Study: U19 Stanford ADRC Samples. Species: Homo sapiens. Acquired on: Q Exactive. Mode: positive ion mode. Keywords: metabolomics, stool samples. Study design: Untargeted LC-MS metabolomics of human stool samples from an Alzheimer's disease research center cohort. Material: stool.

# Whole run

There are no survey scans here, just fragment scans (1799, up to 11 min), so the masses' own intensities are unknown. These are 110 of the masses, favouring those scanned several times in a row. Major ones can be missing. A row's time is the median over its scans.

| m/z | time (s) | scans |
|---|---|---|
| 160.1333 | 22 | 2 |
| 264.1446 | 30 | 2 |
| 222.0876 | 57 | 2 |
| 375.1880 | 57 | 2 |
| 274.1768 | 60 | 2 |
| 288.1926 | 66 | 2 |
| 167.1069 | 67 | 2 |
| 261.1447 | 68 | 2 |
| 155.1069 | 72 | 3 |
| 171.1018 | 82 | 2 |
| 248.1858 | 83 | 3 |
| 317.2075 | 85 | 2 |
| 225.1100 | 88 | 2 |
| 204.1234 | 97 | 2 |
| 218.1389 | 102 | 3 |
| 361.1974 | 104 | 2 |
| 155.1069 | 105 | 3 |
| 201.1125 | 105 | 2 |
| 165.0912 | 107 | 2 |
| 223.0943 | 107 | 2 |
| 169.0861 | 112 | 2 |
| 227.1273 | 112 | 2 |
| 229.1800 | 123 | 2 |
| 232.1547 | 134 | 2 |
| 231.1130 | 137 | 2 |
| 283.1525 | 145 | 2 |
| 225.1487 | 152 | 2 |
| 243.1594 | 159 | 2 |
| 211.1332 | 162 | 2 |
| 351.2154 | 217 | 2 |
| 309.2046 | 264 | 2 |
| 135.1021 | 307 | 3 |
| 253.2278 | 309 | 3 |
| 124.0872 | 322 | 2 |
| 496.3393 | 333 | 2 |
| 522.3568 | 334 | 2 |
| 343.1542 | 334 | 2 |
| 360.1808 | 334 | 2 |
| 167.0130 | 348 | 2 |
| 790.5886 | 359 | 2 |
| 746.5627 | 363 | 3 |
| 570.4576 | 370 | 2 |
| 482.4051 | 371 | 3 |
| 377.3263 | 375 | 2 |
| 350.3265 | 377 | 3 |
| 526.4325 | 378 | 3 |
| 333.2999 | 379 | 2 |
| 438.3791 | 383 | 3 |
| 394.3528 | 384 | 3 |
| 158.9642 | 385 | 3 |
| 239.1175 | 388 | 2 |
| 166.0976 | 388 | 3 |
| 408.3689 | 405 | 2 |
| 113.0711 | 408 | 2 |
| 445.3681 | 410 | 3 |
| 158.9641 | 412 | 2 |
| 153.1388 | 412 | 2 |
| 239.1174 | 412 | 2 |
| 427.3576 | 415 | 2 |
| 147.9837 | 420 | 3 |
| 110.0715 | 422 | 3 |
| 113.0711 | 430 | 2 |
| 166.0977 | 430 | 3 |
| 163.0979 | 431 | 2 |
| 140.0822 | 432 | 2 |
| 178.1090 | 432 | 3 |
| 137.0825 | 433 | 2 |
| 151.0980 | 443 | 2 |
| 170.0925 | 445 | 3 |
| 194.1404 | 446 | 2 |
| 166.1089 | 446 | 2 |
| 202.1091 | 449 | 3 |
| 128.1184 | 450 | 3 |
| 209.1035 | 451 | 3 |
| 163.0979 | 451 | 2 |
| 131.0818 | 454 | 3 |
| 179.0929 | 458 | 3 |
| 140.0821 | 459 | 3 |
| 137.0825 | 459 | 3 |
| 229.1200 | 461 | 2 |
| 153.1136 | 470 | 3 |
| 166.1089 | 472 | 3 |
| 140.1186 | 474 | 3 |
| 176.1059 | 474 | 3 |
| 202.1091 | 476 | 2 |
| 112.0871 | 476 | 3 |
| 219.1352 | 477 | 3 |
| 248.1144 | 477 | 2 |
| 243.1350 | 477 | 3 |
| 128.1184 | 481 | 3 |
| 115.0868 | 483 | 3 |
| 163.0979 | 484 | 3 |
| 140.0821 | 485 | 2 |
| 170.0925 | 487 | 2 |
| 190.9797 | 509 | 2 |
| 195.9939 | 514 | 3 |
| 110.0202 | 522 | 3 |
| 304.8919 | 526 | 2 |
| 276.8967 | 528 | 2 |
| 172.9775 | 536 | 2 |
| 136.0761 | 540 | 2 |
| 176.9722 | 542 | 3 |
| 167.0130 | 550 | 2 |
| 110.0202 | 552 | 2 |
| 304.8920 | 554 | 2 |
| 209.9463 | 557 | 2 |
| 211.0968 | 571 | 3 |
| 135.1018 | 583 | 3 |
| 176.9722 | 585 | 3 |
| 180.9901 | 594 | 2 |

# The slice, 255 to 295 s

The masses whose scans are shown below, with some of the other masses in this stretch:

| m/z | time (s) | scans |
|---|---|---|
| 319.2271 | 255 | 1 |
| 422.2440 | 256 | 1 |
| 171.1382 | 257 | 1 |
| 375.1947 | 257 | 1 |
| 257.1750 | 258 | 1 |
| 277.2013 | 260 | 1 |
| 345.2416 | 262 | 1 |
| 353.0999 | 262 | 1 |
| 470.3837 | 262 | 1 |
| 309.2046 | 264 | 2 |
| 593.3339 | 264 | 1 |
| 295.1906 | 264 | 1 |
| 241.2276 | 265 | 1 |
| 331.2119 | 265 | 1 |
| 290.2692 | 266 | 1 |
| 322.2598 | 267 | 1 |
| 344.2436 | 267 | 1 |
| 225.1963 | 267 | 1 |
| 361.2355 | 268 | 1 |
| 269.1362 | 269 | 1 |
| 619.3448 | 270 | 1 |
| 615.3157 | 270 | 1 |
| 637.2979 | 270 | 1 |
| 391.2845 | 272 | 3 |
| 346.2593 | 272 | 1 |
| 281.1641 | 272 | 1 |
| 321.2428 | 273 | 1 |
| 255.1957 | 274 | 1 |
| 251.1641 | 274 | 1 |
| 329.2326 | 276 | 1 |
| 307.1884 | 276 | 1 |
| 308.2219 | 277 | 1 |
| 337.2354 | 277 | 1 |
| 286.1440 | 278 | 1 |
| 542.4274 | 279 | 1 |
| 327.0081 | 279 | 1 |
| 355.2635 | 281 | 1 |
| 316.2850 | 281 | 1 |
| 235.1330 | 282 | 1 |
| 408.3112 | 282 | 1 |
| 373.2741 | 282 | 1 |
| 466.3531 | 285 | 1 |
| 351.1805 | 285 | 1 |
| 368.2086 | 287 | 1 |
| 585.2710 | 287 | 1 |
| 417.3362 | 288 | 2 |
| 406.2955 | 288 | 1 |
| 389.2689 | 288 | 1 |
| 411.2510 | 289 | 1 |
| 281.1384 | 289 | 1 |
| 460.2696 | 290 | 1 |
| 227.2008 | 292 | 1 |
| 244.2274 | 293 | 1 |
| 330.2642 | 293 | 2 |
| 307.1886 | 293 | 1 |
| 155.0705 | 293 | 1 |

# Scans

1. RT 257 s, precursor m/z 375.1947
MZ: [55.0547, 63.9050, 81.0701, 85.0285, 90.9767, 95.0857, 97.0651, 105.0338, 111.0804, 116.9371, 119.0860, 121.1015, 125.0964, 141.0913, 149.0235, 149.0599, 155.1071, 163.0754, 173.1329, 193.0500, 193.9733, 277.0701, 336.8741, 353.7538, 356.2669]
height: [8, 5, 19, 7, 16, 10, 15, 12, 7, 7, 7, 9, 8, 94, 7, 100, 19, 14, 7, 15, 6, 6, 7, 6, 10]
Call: By mass alone: 173.1329 C13H17+, 155.1071 C9H15O2+, 141.0913 C8H13O2+, 125.0964 C8H13O+, 121.1015 C9H13+, 119.0860 C9H11+, 111.0804 C7H11O+, 97.0651 C6H9O+, 95.0857 C7H11+, 85.0285 C4H5O2+, 81.0701 C6H9+, 55.0547 C4H7+. Ranked ion formulas (unconfirmed): C25H27O3+ 0.10. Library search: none.

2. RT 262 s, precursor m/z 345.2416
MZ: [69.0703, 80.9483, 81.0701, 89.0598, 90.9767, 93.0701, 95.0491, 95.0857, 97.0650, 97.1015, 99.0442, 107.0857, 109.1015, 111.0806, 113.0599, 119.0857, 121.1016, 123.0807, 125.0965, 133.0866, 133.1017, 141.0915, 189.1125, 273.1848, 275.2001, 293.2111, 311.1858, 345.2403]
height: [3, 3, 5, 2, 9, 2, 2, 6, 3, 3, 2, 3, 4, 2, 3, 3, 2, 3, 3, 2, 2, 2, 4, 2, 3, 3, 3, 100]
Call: By mass alone: 141.0915 C8H13O2+, 133.1017 C10H13+, 133.0866 C6H13O3+, 125.0965 C8H13O+, 123.0807 C8H11O+, 121.1016 C9H13+, 119.0857 C9H11+, 113.0599 C6H9O2+, 111.0806 C7H11O+, 109.1015 C8H13+, 107.0857 C8H11+, 99.0442 C5H7O2+, 97.1015 C7H13+, 97.0650 C6H9O+, 95.0857 C7H11+, 95.0491 C6H7O+, 93.0701 C7H9+, 89.0598 C4H9O2+, 81.0701 C6H9+, 69.0703 C5H9+. Commonly read as 133.0866 (polyethylene glycol unit), 89.0598 (polyethylene glycol unit), though other structures fit. No confident formula. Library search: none.

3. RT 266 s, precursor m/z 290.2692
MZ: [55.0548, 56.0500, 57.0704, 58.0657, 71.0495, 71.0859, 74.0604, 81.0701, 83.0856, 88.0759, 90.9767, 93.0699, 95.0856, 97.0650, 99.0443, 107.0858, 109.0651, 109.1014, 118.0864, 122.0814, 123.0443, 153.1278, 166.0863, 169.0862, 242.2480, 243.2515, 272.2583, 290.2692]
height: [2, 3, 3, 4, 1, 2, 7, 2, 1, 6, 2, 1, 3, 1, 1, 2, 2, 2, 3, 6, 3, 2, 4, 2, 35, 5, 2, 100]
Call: The ion is C16H36NO3+.
Peaks:
55.0548 = C4H7+
56.0500 = C3H6N+
57.0704 = C4H9+
58.0657 = C3H8N+
71.0859 = C5H11+
74.0604 = C3H8NO+
81.0701 = C6H9+
83.0856 = C6H11+
88.0759 = C4H10NO+
93.0699 = C7H9+
95.0856 = C7H11+
97.0650 = C6H9O+
107.0858 = C8H11+
109.0651 = C7H9O+
109.1014 = C8H13+
118.0864 = C5H12NO2+
122.0814 = C4H12NO3+
153.1278 = C10H17O+
242.2480 = C15H32NO+
272.2583 = C16H34NO2+
290.2692 = C16H36NO3+ (precursor)

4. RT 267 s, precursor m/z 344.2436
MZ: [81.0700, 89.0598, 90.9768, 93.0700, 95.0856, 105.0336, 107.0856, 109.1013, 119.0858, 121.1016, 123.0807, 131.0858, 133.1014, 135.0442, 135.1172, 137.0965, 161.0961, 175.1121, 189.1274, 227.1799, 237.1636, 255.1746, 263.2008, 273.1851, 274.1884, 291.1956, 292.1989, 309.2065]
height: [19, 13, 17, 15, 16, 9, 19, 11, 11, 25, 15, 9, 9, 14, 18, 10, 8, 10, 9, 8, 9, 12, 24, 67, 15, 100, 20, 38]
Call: C18H34NO5+; most likely C18H30O5 as [M+NH4]+. No structure assigned.
Peaks:
81.0700 = C6H9+
93.0700 = C7H9+
95.0856 = C7H11+
105.0336 = C7H5O+
107.0856 = C8H11+
109.1013 = C8H13+
119.0858 = C9H11+
121.1016 = C9H13+
123.0807 = C8H11O+
131.0858 = C10H11+
133.1014 = C10H13+
135.0442 = C8H7O2+
135.1172 = C10H15+
137.0965 = C9H13O+
161.0961 = C11H13O+
175.1121 = C12H15O+
189.1274 = C13H17O+
227.1799 = C17H23+
255.1746 = C18H23O+
263.2008 = C17H27O2+
273.1851 = C18H25O2+
291.1956 = C18H27O3+
309.2065 = C18H29O4+

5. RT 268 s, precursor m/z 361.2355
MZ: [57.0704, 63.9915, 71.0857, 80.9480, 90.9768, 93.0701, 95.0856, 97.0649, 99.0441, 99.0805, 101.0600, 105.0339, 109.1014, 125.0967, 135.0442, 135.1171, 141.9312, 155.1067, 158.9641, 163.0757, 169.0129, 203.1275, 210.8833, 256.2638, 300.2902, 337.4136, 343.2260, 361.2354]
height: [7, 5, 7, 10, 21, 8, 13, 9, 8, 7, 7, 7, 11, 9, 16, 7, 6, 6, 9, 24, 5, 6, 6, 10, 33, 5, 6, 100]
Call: Tentative composition C20H34NaO4+. This scan alone may not settle the call.
Peaks:
57.0704 = C4H9+
71.0857 = C5H11+
93.0701 = C7H9+
95.0856 = C7H11+
97.0649 = C6H9O+
99.0441 = C5H7O2+
99.0805 = C6H11O+
101.0600 = C5H9O2+
105.0339 = C7H5O+
109.1014 = C8H13+
125.0967 = C8H13O+
135.0442 = C8H7O2+
135.1171 = C10H15+
155.1067 = C9H15O2+
163.0757 = C10H11O2+
203.1275 = C10H19O4+
343.2260 = C20H32NaO3+
361.2354 = C20H34NaO4+ (precursor)
Candidates for C20H34O4 [M+Na]+, with the chance of each:
0.07 Nuapapuin a methyl ester, COC(=O)C(C)C1CCC(C)(CCC2=C(C)CCCC2(C)C)OO1
0.05 11-Deoxy-PGE1, CCCCCC(O)C=CC1CCC(=O)C1CCCCCCC(=O)O
0.88 not listed

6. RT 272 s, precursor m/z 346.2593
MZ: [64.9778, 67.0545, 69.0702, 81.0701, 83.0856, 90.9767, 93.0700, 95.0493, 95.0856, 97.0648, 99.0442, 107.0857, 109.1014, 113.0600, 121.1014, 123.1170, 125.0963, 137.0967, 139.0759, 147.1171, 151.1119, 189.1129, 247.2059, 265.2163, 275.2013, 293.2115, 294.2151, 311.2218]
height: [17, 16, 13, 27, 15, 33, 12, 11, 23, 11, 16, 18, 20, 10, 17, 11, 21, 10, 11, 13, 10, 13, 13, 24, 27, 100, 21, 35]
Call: C18H36NO5+; most likely C18H32O5 as [M+NH4]+. No structure assigned. Class: Fatty Acyls.
Peaks:
67.0545 = C5H7+
69.0702 = C5H9+
81.0701 = C6H9+
83.0856 = C6H11+
93.0700 = C7H9+
95.0493 = C6H7O+
95.0856 = C7H11+
97.0648 = C6H9O+
99.0442 = C5H7O2+
107.0857 = C8H11+
109.1014 = C8H13+
113.0600 = C6H9O2+
121.1014 = C9H13+
123.1170 = C9H15+
125.0963 = C8H13O+
137.0967 = C9H13O+
139.0759 = C8H11O2+
147.1171 = C11H15+
151.1119 = C10H15O+
189.1129 = C9H17O4+
247.2059 = C17H27O+
265.2163 = C17H29O2+
275.2013 = C18H27O2+
293.2115 = C18H29O3+
311.2218 = C18H31O4+

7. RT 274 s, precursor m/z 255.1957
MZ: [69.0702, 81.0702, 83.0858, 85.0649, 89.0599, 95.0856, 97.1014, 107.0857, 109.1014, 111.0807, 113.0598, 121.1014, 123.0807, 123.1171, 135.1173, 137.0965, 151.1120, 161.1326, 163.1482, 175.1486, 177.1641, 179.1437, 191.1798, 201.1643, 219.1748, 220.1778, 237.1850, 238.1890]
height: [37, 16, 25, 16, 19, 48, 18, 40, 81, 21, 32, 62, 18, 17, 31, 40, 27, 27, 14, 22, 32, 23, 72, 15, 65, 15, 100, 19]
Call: Level 3: related to the [M+H]+ ion of 1-methyl-4-(6-methylhept-5-en-2-yl)-2,3-dioxabicyclo[2.2.2]oct-5-ene, CC(C)=CCCC(C)C12C=CC(C)(CC1)OO2, with +H2O (+18.0106 Da). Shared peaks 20, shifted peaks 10. Ion formula C15H27O3+. Treat the relationship as a lead only.
Peaks:
69.0702 = C5H9+
81.0702 = C6H9+
83.0858 = C6H11+
85.0649 = C5H9O+
95.0856 = C7H11+
97.1014 = C7H13+
107.0857 = C8H11+
109.1014 = C8H13+
111.0807 = C7H11O+
113.0598 = C6H9O2+
121.1014 = C9H13+
123.0807 = C8H11O+
123.1171 = C9H15+
135.1173 = C10H15+
137.0965 = C9H13O+
151.1120 = C10H15O+
161.1326 = C12H17+
175.1486 = C13H19+
177.1641 = C13H21+
179.1437 = C12H19O+
191.1798 = C14H23+
201.1643 = C15H21+
219.1748 = C15H23O+
237.1850 = C15H25O2+

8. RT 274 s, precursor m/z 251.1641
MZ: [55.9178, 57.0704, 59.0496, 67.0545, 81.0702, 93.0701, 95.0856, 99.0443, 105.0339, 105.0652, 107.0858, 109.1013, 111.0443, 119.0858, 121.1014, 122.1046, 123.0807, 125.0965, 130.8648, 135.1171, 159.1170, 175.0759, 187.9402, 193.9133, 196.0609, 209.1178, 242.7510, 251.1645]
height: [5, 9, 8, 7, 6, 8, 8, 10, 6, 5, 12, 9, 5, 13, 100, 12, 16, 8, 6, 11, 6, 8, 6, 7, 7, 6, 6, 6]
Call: C15H23O3+; most likely C15H22O3 as [M+H]+. No structure assigned.
Peaks:
57.0704 = C4H9+
59.0496 = C3H7O+
67.0545 = C5H7+
81.0702 = C6H9+
93.0701 = C7H9+
95.0856 = C7H11+
99.0443 = C5H7O2+
105.0339 = C7H5O+
107.0858 = C8H11+
109.1013 = C8H13+
111.0443 = C6H7O2+
119.0858 = C9H11+
121.1014 = C9H13+
123.0807 = C8H11O+
125.0965 = C8H13O+
135.1171 = C10H15+
159.1170 = C12H15+
209.1178 = C12H17O3+
251.1645 = C15H23O3+ (precursor)

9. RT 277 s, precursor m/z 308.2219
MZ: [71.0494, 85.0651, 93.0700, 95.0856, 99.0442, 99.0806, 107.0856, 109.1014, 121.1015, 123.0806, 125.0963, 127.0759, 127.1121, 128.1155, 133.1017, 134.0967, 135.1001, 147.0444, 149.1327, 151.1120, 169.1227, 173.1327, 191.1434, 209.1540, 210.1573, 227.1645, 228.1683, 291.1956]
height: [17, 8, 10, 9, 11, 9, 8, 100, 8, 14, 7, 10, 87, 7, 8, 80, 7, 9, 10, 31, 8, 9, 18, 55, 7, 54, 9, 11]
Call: The ion is C18H30NO3+.
Peaks:
71.0494 = C4H7O+
85.0651 = C5H9O+
93.0700 = C7H9+
95.0856 = C7H11+
99.0442 = C5H7O2+
99.0806 = C6H11O+
107.0856 = C8H11+
109.1014 = C8H13+
121.1015 = C9H13+
123.0806 = C8H11O+
125.0963 = C8H13O+
127.0759 = C7H11O2+
127.1121 = C8H15O+
133.1017 = C10H13+
134.0967 = C9H12N+
147.0444 = C9H7O2+
149.1327 = C11H17+
151.1120 = C10H15O+
169.1227 = C10H17O2+
173.1327 = C13H17+
191.1434 = C13H19O+
209.1540 = C13H21O2+
227.1645 = C13H23O3+
291.1956 = C18H27O3+

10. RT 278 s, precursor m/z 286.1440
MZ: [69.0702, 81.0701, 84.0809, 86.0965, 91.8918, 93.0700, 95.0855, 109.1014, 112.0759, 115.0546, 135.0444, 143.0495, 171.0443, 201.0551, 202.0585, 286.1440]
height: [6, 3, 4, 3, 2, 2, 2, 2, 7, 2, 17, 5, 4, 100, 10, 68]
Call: Level 2: Piperine | C17H19NO3 | [M+H]+ | O=C(C=CC=Cc1ccc2c(c1)OCO2)N1CCCCC1.
Peaks:
69.0702 = C5H9+
84.0809 = C5H10N+ tetrahydropyridinium (piperidine type)
86.0965 = C5H12N+ (*N1CCCCC1)
112.0759 = C6H10NO+ (*C(=O)N1CCCCC1)
115.0546 = C9H7+
135.0444 = C8H7O2+
143.0495 = C10H7O+
171.0443 = C11H7O2+
201.0551 = C12H9O3+ (*C(=O)C=CC=Cc1ccc2c(c1)OCO2)
286.1440 = C17H20NO3+ (precursor)

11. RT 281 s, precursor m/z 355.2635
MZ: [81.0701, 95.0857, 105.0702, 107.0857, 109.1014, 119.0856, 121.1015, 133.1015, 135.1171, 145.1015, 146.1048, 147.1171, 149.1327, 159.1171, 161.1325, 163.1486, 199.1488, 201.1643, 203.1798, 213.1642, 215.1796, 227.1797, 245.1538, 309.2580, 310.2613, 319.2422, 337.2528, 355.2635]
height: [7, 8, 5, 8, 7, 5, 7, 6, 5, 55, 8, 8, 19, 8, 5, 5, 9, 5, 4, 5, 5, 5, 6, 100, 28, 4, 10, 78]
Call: The ion is C24H35O2+.
Peaks:
81.0701 = C6H9+
95.0857 = C7H11+
105.0702 = C8H9+
107.0857 = C8H11+
109.1014 = C8H13+
119.0856 = C9H11+
121.1015 = C9H13+
133.1015 = C10H13+
135.1171 = C10H15+
145.1015 = C11H13+
147.1171 = C11H15+
149.1327 = C11H17+
159.1171 = C12H15+
161.1325 = C12H17+
163.1486 = C12H19+
199.1488 = C15H19+
201.1643 = C15H21+
213.1642 = C16H21+
215.1796 = C16H23+
227.1797 = C17H23+
245.1538 = C16H21O2+
309.2580 = C23H33+
319.2422 = C24H31+
337.2528 = C24H33O+
355.2635 = C24H35O2+ (precursor)

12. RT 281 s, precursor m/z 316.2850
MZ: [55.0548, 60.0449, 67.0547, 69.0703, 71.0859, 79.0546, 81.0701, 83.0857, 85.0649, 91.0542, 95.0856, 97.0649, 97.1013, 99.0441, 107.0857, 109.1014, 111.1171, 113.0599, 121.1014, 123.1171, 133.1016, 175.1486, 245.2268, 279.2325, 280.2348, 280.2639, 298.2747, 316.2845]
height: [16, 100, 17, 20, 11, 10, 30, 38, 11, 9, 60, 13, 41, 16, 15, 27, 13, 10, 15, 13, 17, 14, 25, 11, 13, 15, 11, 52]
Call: C18H38NO3+; most likely C18H37NO3 as [M+H]+. No structure assigned.
Peaks:
55.0548 = C4H7+
60.0449 = C2H6NO+
67.0547 = C5H7+
69.0703 = C5H9+
71.0859 = C5H11+
79.0546 = C6H7+
81.0701 = C6H9+
83.0857 = C6H11+
85.0649 = C5H9O+
91.0542 = C7H7+
95.0856 = C7H11+
97.0649 = C6H9O+
97.1013 = C7H13+
99.0441 = C5H7O2+
107.0857 = C8H11+
109.1014 = C8H13+
111.1171 = C8H15+
113.0599 = C6H9O2+
121.1014 = C9H13+
123.1171 = C9H15+
133.1016 = C10H13+
245.2268 = C18H29+
280.2639 = C18H34NO+
298.2747 = C18H36NO2+
316.2845 = C18H38NO3+ (precursor)

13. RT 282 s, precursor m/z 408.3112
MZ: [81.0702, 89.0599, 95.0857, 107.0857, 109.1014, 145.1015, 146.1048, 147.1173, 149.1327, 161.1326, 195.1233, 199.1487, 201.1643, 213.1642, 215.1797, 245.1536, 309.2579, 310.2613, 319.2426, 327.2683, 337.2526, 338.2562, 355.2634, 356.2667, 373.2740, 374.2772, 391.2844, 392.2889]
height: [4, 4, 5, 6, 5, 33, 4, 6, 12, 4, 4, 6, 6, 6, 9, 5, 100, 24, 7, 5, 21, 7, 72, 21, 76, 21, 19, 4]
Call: Level 3: C24H38O4 | [M+NH4]+ | 12-Ketolithocholic acid or isomer | CC(CCC(=O)O)C1CCC2C3CCC4CC(O)CCC4(C)C3CC(=O)C12C.
Peaks:
107.0857 = C8H11+
109.1014 = C8H13+
309.2579 = C23H33+
337.2526 = C24H33O+
355.2634 = C24H35O2+
373.2740 = C24H37O3+
391.2844 = C24H39O4+

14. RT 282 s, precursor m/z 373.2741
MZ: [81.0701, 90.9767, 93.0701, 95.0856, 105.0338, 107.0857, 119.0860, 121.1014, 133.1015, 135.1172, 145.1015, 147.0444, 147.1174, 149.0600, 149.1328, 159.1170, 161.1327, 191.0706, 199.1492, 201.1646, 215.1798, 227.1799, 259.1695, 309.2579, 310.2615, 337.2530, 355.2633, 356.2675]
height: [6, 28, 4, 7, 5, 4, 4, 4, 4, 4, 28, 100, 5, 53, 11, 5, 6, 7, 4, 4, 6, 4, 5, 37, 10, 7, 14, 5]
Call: Elutes with scan 13, and the two masses fit one molecule, C24H38O4, as [M+NH4]+ there and [M+H-H2O]+ here. The ion is then C24H37O3+.
Peaks:
81.0701 = C6H9+
93.0701 = C7H9+
95.0856 = C7H11+
105.0338 = C7H5O+
107.0857 = C8H11+
119.0860 = C9H11+
121.1014 = C9H13+
133.1015 = C10H13+
135.1172 = C10H15+
145.1015 = C11H13+
147.0444 = C9H7O2+
147.1174 = C11H15+
149.0600 = C9H9O2+
149.1328 = C11H17+
159.1170 = C12H15+
161.1327 = C12H17+
191.0706 = C11H11O3+
199.1492 = C15H19+
201.1646 = C15H21+
215.1798 = C16H23+
227.1799 = C17H23+
259.1695 = C17H23O2+
309.2579 = C23H33+
337.2530 = C24H33O+
355.2633 = C24H35O2+

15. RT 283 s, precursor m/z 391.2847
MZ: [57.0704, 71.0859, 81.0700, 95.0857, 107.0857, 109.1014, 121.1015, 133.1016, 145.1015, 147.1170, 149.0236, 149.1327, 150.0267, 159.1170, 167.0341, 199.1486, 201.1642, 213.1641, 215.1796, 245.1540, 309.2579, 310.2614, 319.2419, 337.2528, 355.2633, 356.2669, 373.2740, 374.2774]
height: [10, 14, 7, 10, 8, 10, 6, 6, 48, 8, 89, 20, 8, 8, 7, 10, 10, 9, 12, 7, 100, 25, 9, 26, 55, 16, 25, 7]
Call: 12-Ketolithocholic acid, C24H38O4, [M+H]+, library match (level 2). SMILES CC(CCC(=O)O)C1CCC2C3CCC4CC(O)CCC4(C)C3CC(=O)C12C.
Peaks:
81.0700 = C6H9+
95.0857 = C7H11+
107.0857 = C8H11+
109.1014 = C8H13+
121.1015 = C9H13+
133.1016 = C10H13+
145.1015 = C11H13+
147.1170 = C11H15+
149.1327 = C11H17+
159.1170 = C12H15+
199.1486 = C15H19+
201.1642 = C15H21+
213.1641 = C16H21+
215.1796 = C16H23+
245.1540 = C16H21O2+
309.2579 = C23H33+
319.2419 = C24H31+
337.2528 = C24H33O+
355.2633 = C24H35O2+
373.2740 = C24H37O3+

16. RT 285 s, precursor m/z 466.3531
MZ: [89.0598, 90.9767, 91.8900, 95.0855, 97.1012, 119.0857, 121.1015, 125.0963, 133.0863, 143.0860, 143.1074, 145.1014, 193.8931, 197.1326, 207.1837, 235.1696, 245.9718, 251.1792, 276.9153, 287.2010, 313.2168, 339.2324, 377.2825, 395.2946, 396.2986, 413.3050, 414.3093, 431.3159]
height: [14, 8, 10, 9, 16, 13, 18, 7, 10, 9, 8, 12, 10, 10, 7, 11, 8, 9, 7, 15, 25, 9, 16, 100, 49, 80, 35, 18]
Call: The ion is C27H48NO5+.
Peaks:
95.0855 = C7H11+
97.1012 = C7H13+
119.0857 = C9H11+
121.1015 = C9H13+
125.0963 = C8H13O+
143.0860 = C11H11+
143.1074 = C8H15O2+
145.1014 = C11H13+
197.1326 = C15H17+
235.1696 = C15H23O2+
251.1792 = C19H23+
395.2946 = C27H39O2+
413.3050 = C27H41O3+
431.3159 = C27H43O4+

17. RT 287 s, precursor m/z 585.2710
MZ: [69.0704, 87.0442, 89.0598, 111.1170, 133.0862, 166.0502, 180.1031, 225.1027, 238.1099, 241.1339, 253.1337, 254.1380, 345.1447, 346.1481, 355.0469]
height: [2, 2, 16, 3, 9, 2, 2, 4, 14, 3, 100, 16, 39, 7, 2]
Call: C33H37N4O6+; most likely C33H36N4O6 as [M+H]+. No structure assigned.
Peaks:
238.1099 = C15H14N2O+•
253.1337 = C16H17N2O+
345.1447 = C18H21N2O5+
Candidates for C33H36N4O6 [M+H]+, with the chance of each:
0.14 C=CC1=C(C)C(=Cc2[nH]c(Cc3[nH]c(C=C4NC(=O)C(C)=C4CCC(=O)O)c(CCC(=O)O)c3C)c(C)c2C=C)NC1=O
0.07 C=CC1=C(C)C(=O)NC1=Cc1[nH]c(Cc2[nH]c(C=C3NC(=O)C(C)=C3CCC(=O)O)c(CCC(=O)O)c2C)c(C=C)c1C
0.04 C=C=c1c(C)c(O)[nH]c1=Cc1[nH]c(Cc2[nH]c(C=c3[nH]c(O)c(C)c3=CCC(=O)O)c(CCC(=O)O)c2C)c(C)c1C=C
0.75 not listed

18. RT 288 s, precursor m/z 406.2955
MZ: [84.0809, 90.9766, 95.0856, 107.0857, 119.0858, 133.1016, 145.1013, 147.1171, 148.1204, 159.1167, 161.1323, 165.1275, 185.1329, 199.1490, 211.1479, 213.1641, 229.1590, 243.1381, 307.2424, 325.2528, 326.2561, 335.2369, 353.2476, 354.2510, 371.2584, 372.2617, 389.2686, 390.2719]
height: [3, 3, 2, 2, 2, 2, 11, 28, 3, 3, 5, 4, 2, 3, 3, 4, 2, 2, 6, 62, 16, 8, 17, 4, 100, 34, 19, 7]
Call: C24H40NO4+; most likely C24H36O4 as [M+NH4]+. No structure assigned.
Peaks:
145.1013 = C11H13+
147.1171 = C11H15+
161.1323 = C12H17+
213.1641 = C16H21+
307.2424 = C23H31+
325.2528 = C23H33O+
335.2369 = C24H31O+
353.2476 = C24H33O2+
371.2584 = C24H35O3+
389.2686 = C24H37O4+
Candidates for C24H36O4 [M+NH4]+, with the chance of each:
0.45 3,12-Diketocholanic acid, CC(CCC(=O)O)C1CCC2C3CCC4CC(=O)CCC4(C)C3CC(=O)C12C
0.07 3,7-Diketocholanic acid, CC(CCC(=O)O)C1CCC2C3C(=O)CC4CC(=O)CCC4(C)C3CCC12C
0.48 not listed

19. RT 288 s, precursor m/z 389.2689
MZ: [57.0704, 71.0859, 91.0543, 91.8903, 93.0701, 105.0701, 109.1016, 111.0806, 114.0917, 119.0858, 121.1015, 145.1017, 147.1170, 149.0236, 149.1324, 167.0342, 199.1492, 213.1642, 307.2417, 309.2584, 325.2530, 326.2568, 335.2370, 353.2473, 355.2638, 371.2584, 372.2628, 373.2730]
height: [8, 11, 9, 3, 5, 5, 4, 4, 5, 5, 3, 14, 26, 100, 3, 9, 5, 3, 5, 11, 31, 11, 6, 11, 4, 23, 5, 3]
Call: Elutes with scan 18, and together they fit one molecule, C24H36O4, as [M+NH4]+ there and [M+H]+ here. The ion is then C24H37O4+.
Peaks:
57.0704 = C4H9+
71.0859 = C5H11+
91.0543 = C7H7+
93.0701 = C7H9+
105.0701 = C8H9+
119.0858 = C9H11+
145.1017 = C11H13+
147.1170 = C11H15+
149.0236 = C8H5O3+
167.0342 = C8H7O4+
199.1492 = C15H19+
307.2417 = C23H31+
309.2584 = C23H33+
325.2530 = C23H33O+
335.2370 = C24H31O+
353.2473 = C24H33O2+
371.2584 = C24H35O3+

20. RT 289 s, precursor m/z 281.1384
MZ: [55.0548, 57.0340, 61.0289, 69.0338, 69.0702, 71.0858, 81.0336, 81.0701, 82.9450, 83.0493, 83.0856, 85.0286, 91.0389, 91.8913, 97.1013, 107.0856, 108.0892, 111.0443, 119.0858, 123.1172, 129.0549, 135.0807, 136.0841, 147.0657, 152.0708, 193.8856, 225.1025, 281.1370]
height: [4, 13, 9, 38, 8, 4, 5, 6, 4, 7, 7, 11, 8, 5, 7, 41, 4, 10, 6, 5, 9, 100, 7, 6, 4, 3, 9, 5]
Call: The ion is C15H21O5+.
Peaks:
55.0548 = C4H7+
57.0340 = C3H5O+
61.0289 = C2H5O2+
69.0338 = C4H5O+
69.0702 = C5H9+
81.0336 = C5H5O+
81.0701 = C6H9+
83.0493 = C5H7O+
83.0856 = C6H11+
85.0286 = C4H5O2+
91.0389 = C3H7O3+
97.1013 = C7H13+
107.0856 = C8H11+
111.0443 = C6H7O2+
119.0858 = C9H11+
123.1172 = C9H15+
129.0549 = C6H9O3+
135.0807 = C9H11O+
147.0657 = C6H11O4+
281.1370 = C15H21O5+ (precursor)
Candidates for C15H22O6 [M+H-H2O]+, with the chance of each:
0.27 Cc1ccc(C2OC(CO)C(O)C(C(O)CO)O2)cc1C
0.09 Cc1ccc(C2OCC(O)C(C(O)C(O)CO)O2)cc1C
0.07 Cc1ccc(C2OCC(O)C(C(O)C(O)CO)O2)c(C)c1
0.57 not listed

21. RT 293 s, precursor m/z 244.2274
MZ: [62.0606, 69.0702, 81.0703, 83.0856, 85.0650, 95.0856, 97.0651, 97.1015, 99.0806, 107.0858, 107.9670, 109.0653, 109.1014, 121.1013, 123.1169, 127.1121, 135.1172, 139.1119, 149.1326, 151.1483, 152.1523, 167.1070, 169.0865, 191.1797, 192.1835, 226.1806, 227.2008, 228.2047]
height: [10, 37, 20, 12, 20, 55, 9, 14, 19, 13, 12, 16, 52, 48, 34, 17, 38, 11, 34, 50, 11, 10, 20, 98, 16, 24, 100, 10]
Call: C14H30NO2+; most likely C14H26O2 as [M+NH4]+. No structure assigned.
Peaks:
69.0702 = C5H9+
81.0703 = C6H9+
83.0856 = C6H11+
85.0650 = C5H9O+
95.0856 = C7H11+
97.0651 = C6H9O+
97.1015 = C7H13+
99.0806 = C6H11O+
107.0858 = C8H11+
109.0653 = C7H9O+
109.1014 = C8H13+
121.1013 = C9H13+
123.1169 = C9H15+
127.1121 = C8H15O+
149.1326 = C11H17+
151.1483 = C11H19+
191.1797 = C14H23+
227.2008 = C14H27O2+

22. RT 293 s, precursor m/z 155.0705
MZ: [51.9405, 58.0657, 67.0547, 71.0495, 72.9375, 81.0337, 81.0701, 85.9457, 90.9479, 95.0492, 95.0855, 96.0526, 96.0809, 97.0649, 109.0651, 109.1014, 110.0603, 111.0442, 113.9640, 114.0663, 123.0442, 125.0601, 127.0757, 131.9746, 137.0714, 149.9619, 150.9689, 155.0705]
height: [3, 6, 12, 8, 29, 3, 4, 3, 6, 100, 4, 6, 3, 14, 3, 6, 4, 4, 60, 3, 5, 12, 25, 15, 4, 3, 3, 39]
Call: The ion is C8H11O3+.
Peaks:
67.0547 = C5H7+
71.0495 = C4H7O+
81.0701 = C6H9+
95.0492 = C6H7O+
97.0649 = C6H9O+
111.0442 = C6H7O2+
123.0442 = C7H7O2+
125.0601 = C7H9O2+
127.0757 = C7H11O2+
155.0705 = C8H11O3+ (precursor)

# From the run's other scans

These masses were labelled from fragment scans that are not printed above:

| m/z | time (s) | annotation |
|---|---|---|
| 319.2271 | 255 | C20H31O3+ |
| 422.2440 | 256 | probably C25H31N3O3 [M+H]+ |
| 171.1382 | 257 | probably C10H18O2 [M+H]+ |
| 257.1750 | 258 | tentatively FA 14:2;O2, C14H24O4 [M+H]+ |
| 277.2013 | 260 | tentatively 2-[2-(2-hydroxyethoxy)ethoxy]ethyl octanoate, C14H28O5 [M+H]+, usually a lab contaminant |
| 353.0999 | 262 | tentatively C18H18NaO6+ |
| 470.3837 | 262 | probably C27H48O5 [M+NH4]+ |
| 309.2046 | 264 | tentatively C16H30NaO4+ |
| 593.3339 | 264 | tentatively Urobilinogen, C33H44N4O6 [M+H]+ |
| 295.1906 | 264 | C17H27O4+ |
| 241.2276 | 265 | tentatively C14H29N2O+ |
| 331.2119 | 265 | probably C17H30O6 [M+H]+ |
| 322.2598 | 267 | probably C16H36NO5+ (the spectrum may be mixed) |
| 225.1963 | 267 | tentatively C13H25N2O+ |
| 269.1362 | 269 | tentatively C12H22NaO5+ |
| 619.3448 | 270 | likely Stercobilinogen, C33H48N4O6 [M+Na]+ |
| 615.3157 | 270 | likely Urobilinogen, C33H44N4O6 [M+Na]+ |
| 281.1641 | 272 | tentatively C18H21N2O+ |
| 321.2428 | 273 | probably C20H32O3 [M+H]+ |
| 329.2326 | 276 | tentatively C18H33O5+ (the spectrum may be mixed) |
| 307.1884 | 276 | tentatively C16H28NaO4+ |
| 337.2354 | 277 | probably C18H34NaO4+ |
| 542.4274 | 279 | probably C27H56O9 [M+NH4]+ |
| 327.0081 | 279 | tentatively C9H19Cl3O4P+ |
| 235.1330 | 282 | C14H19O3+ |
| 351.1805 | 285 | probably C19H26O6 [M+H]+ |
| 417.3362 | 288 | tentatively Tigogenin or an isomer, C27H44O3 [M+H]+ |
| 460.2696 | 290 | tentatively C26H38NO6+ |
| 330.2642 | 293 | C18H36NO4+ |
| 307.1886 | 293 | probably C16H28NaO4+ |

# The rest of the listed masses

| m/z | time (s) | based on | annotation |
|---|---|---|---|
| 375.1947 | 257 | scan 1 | unknown |
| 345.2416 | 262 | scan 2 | unknown |
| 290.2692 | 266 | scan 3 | C16H36NO3+ |
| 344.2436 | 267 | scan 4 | probably C18H30O5 [M+NH4]+ |
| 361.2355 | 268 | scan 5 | tentatively C20H34NaO4+ |
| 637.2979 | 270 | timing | probably [M+2Na-H]+ of the molecule that gives 615.3157 (likely Urobilinogen) |
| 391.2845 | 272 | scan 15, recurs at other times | putatively 12-Ketolithocholic acid, C24H38O4 [M+H]+ (perhaps background, or a peak's tail) |
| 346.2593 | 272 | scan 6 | probably C18H32O5 [M+NH4]+ |
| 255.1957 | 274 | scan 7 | C15H27O3+ |
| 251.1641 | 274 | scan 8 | probably C15H22O3 [M+H]+ |
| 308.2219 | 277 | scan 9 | C18H30NO3+ |
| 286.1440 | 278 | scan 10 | putatively Piperine, C17H19NO3 [M+H]+ |
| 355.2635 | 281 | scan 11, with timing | probably [M+H-2H2O]+ of the molecule that gives 408.3112 (tentatively 12-Ketolithocholic acid or an isomer) |
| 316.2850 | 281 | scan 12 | probably C18H37NO3 [M+H]+ |
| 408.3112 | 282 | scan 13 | tentatively 12-Ketolithocholic acid or an isomer, C24H38O4 [M+NH4]+ |
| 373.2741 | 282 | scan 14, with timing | probably [M+H-H2O]+ of the molecule that gives 408.3112 (tentatively 12-Ketolithocholic acid or an isomer) |
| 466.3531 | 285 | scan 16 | C27H48NO5+ |
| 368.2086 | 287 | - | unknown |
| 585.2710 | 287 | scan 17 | probably C33H36N4O6 [M+H]+ |
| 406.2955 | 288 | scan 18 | probably C24H36O4 [M+NH4]+ |
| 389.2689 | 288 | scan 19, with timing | probably [M+H]+ of the molecule that gives 406.2955 (C24H36O4) |
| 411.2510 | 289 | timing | probably [M+Na]+ of the molecule that gives 406.2955 (C24H36O4) |
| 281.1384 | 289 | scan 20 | C15H21O5+ |
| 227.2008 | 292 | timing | probably [M+H]+ of the molecule that gives 244.2274 (C14H26O2) |
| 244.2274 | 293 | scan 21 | probably C14H26O2 [M+NH4]+ |
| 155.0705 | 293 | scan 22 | C8H11O3+ |

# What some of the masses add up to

- At 270 s, 2 masses probably come from one molecule, likely Urobilinogen (C33H44N4O6): 615.3157 [M+Na]+ and 637.2979 [M+2Na-H]+.
- At 282 s, 3 masses probably come from one molecule, tentatively 12-Ketolithocholic acid or an isomer (C24H38O4): 408.3112 [M+NH4]+, 373.2741 [M+H-H2O]+ and 355.2635 [M+H-2H2O]+.
- At 288 s, 3 masses probably come from one molecule, C24H36O4: 406.2955 [M+NH4]+, 389.2689 [M+H]+ and 411.2510 [M+Na]+.
- At 293 s, 2 masses probably come from one molecule, C14H26O2: 244.2274 [M+NH4]+ and 227.2008 [M+H]+.